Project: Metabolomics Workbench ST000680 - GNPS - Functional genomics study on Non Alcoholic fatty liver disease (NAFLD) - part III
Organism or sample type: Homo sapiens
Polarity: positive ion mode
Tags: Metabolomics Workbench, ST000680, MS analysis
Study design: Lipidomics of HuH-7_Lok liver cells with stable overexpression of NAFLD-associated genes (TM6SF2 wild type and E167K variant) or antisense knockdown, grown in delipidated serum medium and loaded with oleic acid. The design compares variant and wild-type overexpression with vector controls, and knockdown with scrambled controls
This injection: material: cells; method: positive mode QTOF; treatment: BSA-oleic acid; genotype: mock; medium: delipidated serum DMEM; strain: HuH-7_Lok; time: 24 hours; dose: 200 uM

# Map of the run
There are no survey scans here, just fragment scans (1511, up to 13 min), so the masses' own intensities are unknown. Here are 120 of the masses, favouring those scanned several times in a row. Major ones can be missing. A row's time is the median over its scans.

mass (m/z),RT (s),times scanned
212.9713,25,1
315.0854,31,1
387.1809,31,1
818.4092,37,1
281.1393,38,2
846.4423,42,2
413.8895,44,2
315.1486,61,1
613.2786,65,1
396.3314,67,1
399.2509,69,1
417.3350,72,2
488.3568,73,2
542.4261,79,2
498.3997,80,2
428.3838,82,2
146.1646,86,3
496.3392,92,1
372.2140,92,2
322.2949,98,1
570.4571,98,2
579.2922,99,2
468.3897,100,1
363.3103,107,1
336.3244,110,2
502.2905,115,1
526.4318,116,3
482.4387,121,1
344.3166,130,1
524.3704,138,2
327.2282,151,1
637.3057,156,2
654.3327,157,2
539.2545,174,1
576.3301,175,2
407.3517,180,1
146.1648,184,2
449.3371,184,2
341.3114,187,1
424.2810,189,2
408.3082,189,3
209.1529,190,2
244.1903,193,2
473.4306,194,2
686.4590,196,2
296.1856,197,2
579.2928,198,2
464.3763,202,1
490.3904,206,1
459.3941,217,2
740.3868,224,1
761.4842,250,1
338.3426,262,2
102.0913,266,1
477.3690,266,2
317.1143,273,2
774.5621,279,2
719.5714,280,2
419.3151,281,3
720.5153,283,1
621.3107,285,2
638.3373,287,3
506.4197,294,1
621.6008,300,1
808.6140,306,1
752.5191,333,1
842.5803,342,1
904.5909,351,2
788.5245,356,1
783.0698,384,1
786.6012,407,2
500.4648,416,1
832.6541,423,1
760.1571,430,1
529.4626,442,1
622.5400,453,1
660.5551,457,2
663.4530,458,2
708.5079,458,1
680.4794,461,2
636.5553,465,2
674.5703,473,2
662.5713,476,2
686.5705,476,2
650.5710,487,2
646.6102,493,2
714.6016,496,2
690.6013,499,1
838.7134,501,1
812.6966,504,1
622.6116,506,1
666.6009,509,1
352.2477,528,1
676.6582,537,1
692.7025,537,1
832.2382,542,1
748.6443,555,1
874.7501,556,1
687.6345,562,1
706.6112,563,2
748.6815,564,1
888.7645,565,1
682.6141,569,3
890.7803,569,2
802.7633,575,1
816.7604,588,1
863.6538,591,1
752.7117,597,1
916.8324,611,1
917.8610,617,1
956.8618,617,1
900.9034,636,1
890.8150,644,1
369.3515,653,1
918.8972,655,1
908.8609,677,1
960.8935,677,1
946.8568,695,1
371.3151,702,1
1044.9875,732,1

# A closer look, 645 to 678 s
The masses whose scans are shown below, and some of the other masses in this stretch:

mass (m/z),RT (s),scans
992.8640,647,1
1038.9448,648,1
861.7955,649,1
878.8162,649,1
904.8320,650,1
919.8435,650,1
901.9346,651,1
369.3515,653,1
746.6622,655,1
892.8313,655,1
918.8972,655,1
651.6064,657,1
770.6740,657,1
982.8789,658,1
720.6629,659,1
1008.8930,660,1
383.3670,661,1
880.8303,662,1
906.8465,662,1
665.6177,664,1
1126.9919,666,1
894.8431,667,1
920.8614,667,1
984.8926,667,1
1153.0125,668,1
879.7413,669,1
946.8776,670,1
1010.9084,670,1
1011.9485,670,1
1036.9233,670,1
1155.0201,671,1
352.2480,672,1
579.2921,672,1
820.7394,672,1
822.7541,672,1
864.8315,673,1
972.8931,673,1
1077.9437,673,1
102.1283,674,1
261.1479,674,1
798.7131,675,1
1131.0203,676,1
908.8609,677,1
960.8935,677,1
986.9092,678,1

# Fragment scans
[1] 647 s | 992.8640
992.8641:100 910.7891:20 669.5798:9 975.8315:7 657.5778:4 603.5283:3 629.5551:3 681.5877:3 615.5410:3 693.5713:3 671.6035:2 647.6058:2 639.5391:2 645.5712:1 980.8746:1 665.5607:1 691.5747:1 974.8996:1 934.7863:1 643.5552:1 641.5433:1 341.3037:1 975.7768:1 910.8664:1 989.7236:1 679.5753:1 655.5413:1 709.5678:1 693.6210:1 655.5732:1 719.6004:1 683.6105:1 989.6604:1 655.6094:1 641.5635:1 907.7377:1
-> Tentative composition C64H114NO6+. (p = 0.84).
Peak formulas, by exact mass: m/z 341.3037 C21H41O3+; m/z 657.5778 C43H77O4+; m/z 669.5798 C44H77O4+; m/z 693.5713 C45H75NO4+•; m/z 693.6210 C47H81O3+; m/z 719.6004 C48H79O4+; m/z 910.7891 C58H104NO6+ (C6H10 lost); m/z 934.7863 C60H104NO6+ (C4H10 lost); m/z 975.8315 C64H111O6+ (NH3 lost); m/z 992.8641 C64H114NO6+ (precursor)

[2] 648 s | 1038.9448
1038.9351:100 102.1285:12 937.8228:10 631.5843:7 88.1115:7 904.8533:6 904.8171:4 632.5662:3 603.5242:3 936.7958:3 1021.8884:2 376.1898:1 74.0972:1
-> Tentative composition C67H124NO6+. This scan alone may not settle the call. (p = 0.75).
Peak formulas, by exact mass: m/z 603.5242 C38H69NO4+•; m/z 631.5843 C38H79O6+; m/z 937.8228 C61H109O6+; m/z 1038.9351 C67H124NO6+ (precursor)

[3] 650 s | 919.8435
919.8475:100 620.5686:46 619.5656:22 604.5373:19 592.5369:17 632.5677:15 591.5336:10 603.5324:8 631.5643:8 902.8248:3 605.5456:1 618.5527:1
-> Composition C57H111N2O6+; not identified further. This ion alone may not settle the call. (p = 0.98).
Peak formulas, by exact mass: m/z 591.5336 C38H71O4+; m/z 619.5656 C40H75O4+; m/z 919.8475 C57H111N2O6+ (precursor)

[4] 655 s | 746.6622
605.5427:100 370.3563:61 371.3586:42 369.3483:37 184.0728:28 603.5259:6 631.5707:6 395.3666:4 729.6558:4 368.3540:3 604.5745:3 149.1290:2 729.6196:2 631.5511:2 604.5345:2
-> Tentative composition C51H86NO2+. What was isolated is the M+2 isotope of that ion.

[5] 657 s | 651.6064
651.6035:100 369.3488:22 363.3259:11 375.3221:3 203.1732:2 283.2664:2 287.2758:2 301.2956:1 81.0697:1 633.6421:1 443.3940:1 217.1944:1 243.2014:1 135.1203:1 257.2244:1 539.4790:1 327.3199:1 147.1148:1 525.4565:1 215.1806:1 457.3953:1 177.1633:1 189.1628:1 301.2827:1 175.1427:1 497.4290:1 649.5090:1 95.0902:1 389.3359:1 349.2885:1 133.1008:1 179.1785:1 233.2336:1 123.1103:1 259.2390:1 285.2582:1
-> Composition C45H79O2+; not identified further. This scan alone may not settle the call.

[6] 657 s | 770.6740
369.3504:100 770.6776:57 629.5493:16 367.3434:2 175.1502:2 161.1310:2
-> Tentatively the lipid CE 26:6 (C53H84O2, [M+NH4]+). (p = 0.63).
Peak formulas, by exact mass: m/z 369.3504 C27H45+; m/z 629.5493 C44H71NO+•; m/z 770.6776 C53H88NO2+ (precursor)

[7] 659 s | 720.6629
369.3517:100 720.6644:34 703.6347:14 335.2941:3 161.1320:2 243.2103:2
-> Level 3: CE 22:3 | C49H82O2 | [M+NH4]+.
Peak formulas, by exact mass: m/z 369.3517 C27H45+; m/z 703.6347 C49H83O2+ (NH3 lost); m/z 720.6644 C49H86NO2+ (precursor)

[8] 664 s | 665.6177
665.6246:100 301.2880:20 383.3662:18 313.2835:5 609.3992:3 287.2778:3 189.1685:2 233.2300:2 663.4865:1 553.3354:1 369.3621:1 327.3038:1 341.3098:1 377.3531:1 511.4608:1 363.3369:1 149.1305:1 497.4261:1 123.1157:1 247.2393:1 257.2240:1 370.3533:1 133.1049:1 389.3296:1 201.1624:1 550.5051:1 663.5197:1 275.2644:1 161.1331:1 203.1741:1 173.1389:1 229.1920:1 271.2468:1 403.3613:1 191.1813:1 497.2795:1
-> Likely SE 28:1/18:1, CCCCCCC=CCCCCCCCCCC(=O)OC1CCC2(C)C(=CCC3C2CCC2(C)C(C(C)CCC(C)C(C)C)CCC32)C1 or a close isomer (C46H80O2, [M+H]+). (p = 0.71). Likely class: Steroids and steroid derivatives. This scan alone may not settle the call.
Peak formulas, by exact mass: m/z 123.1157 C9H15+; m/z 301.2880 C22H37+; m/z 327.3038 C24H39+; m/z 383.3662 C28H47+; m/z 665.6246 C46H81O2+ (precursor)
Candidates for C46H80O2 [M+H]+, with the chance of each: SE 28:1/18:1, CCCCCCC=CCCCCCCCCCC(=O)OC1CCC2(C)C(=CCC3C2CCC2(C)C(C(C)CCC(C)C(C)C)CCC32)C1, p=32%; other, p=68%

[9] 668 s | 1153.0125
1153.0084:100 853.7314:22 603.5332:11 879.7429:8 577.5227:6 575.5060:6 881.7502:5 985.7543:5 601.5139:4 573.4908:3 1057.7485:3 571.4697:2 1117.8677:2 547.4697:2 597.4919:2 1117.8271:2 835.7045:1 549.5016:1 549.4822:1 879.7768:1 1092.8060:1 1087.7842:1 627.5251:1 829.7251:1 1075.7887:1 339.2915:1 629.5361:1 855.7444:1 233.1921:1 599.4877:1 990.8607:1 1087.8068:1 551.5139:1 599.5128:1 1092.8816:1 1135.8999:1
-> Tentative composition C73H134NO8+. This scan alone may not settle the call.

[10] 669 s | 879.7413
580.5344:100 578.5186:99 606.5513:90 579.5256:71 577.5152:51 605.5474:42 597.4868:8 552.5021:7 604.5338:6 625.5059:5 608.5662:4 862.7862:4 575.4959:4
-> Tentative composition C55H100NaO6+. This ion alone may not settle the call.

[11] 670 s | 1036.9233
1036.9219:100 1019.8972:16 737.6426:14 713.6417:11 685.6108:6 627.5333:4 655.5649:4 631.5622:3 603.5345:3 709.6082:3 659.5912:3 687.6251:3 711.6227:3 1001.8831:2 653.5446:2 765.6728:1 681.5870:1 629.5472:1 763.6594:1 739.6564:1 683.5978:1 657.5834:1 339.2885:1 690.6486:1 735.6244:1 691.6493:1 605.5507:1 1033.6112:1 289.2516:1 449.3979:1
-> Tentative composition C67H122NO6+.
Peak formulas, by exact mass: m/z 339.2885 C21H39O3+; m/z 603.5345 C39H71O4+; m/z 605.5507 C39H73O4+; m/z 627.5333 C41H71O4+; m/z 629.5472 C41H73O4+; m/z 631.5622 C41H75O4+; m/z 655.5649 C43H75O4+; m/z 657.5834 C43H77O4+; m/z 683.5978 C45H79O4+; m/z 685.6108 C45H81O4+; m/z 687.6251 C45H83O4+; m/z 709.6082 C47H81O4+; m/z 713.6417 C47H85O4+; m/z 735.6244 C49H83O4+; m/z 737.6426 C49H85O4+; m/z 739.6564 C49H87O4+; m/z 763.6594 C51H87O4+; m/z 765.6728 C51H89O4+; m/z 1001.8831 C67H117O5+ (H2O + NH3 lost); m/z 1019.8972 C67H119O6+ (NH3 lost); m/z 1036.9219 C67H122NO6+ (precursor)

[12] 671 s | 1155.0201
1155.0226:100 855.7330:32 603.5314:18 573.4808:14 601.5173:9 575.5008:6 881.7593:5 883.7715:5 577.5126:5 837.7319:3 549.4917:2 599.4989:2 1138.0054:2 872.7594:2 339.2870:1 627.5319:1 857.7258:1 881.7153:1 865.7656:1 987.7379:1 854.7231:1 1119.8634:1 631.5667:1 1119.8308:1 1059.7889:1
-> Tentative composition C73H136NO8+.

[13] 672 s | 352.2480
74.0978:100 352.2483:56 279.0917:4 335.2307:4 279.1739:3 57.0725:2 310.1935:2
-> Composition C20H34NO4+; not identified further. This scan alone may not settle the call.

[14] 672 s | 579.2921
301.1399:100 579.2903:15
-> Tentative composition C32H44NaO8+. This scan alone may not settle the call. (p = 0.86).
Peak formulas, by exact mass: m/z 301.1399 C16H22NaO4+; m/z 579.2903 C32H44NaO8+ (precursor)

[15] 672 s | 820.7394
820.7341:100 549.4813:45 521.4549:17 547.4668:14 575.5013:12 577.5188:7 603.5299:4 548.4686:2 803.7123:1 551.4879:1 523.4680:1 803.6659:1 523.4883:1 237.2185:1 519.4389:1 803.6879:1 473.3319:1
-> Lipid: TG 48:2 (C51H94O6, [M+NH4]+). Sum composition; the individual chains are not resolved.
Peak formulas, by exact mass: m/z 521.4549 C33H61O4+; m/z 575.5013 C37H67O4+; m/z 577.5188 C37H69O4+; m/z 820.7341 C51H98NO6+ (precursor)

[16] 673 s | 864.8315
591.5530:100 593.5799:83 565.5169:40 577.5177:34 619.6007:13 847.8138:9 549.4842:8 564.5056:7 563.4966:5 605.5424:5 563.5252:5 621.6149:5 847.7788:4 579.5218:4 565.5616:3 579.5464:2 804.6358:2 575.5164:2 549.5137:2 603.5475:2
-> Composition C55H110NO5+; not identified further. This scan alone may not settle the call.

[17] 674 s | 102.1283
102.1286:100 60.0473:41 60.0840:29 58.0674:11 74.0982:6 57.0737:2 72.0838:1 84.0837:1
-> Tentative composition C6H16N+. May be an in-source fragment.

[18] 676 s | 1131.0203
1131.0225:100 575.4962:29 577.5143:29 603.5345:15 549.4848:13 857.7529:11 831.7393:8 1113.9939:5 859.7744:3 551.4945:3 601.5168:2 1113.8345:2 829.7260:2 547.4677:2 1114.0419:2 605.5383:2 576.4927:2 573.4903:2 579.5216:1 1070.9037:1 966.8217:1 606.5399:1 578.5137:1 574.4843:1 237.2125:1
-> Ion C71H136NO8+, likely [M+NH4]+ of C71H132O8; structure open.

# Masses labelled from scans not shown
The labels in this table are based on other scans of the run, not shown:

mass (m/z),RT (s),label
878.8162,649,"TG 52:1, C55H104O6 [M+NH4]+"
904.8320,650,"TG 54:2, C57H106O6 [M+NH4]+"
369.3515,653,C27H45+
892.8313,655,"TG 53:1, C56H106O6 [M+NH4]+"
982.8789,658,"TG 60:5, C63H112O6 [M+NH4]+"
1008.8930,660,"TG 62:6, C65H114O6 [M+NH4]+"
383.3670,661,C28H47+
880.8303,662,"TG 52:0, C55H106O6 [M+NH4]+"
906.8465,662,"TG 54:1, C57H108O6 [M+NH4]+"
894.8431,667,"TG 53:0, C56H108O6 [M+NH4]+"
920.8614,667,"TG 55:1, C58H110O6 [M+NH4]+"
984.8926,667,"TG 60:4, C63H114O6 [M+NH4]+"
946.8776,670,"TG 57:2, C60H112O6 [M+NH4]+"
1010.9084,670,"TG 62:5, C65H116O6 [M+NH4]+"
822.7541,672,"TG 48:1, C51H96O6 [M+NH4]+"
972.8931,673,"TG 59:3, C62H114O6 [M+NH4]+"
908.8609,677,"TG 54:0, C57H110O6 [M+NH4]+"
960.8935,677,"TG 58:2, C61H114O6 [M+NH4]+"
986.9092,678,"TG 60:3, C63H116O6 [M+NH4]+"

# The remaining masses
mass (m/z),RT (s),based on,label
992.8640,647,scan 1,tentatively C64H114NO6+
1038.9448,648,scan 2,tentatively C67H124NO6+
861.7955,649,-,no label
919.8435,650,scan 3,probably C57H111N2O6+
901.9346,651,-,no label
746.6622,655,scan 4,perhaps an isotope peak of C51H86NO2+
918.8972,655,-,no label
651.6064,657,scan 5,probably C45H79O2+
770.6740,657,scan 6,"tentatively CE 26:6, C53H84O2 [M+NH4]+"
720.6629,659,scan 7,"CE 22:3, C49H82O2 [M+NH4]+"
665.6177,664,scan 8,"likely SE 28:1/18:1 or an isomer, C46H80O2 [M+H]+"
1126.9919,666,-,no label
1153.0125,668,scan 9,tentatively C73H134NO8+
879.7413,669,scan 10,tentatively C55H100NaO6+
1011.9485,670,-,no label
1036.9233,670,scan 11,tentatively C67H122NO6+
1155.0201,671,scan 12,tentatively C73H136NO8+
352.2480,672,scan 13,probably C20H34NO4+
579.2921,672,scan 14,tentatively C32H44NaO8+
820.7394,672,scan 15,"TG 48:2, C51H94O6 [M+NH4]+"
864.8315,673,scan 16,probably C55H110NO5+
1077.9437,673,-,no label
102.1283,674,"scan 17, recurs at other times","tentatively C6H16N+ (perhaps background, or a peak's tail)"
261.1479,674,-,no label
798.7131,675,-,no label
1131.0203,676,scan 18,probably C71H132O8 [M+NH4]+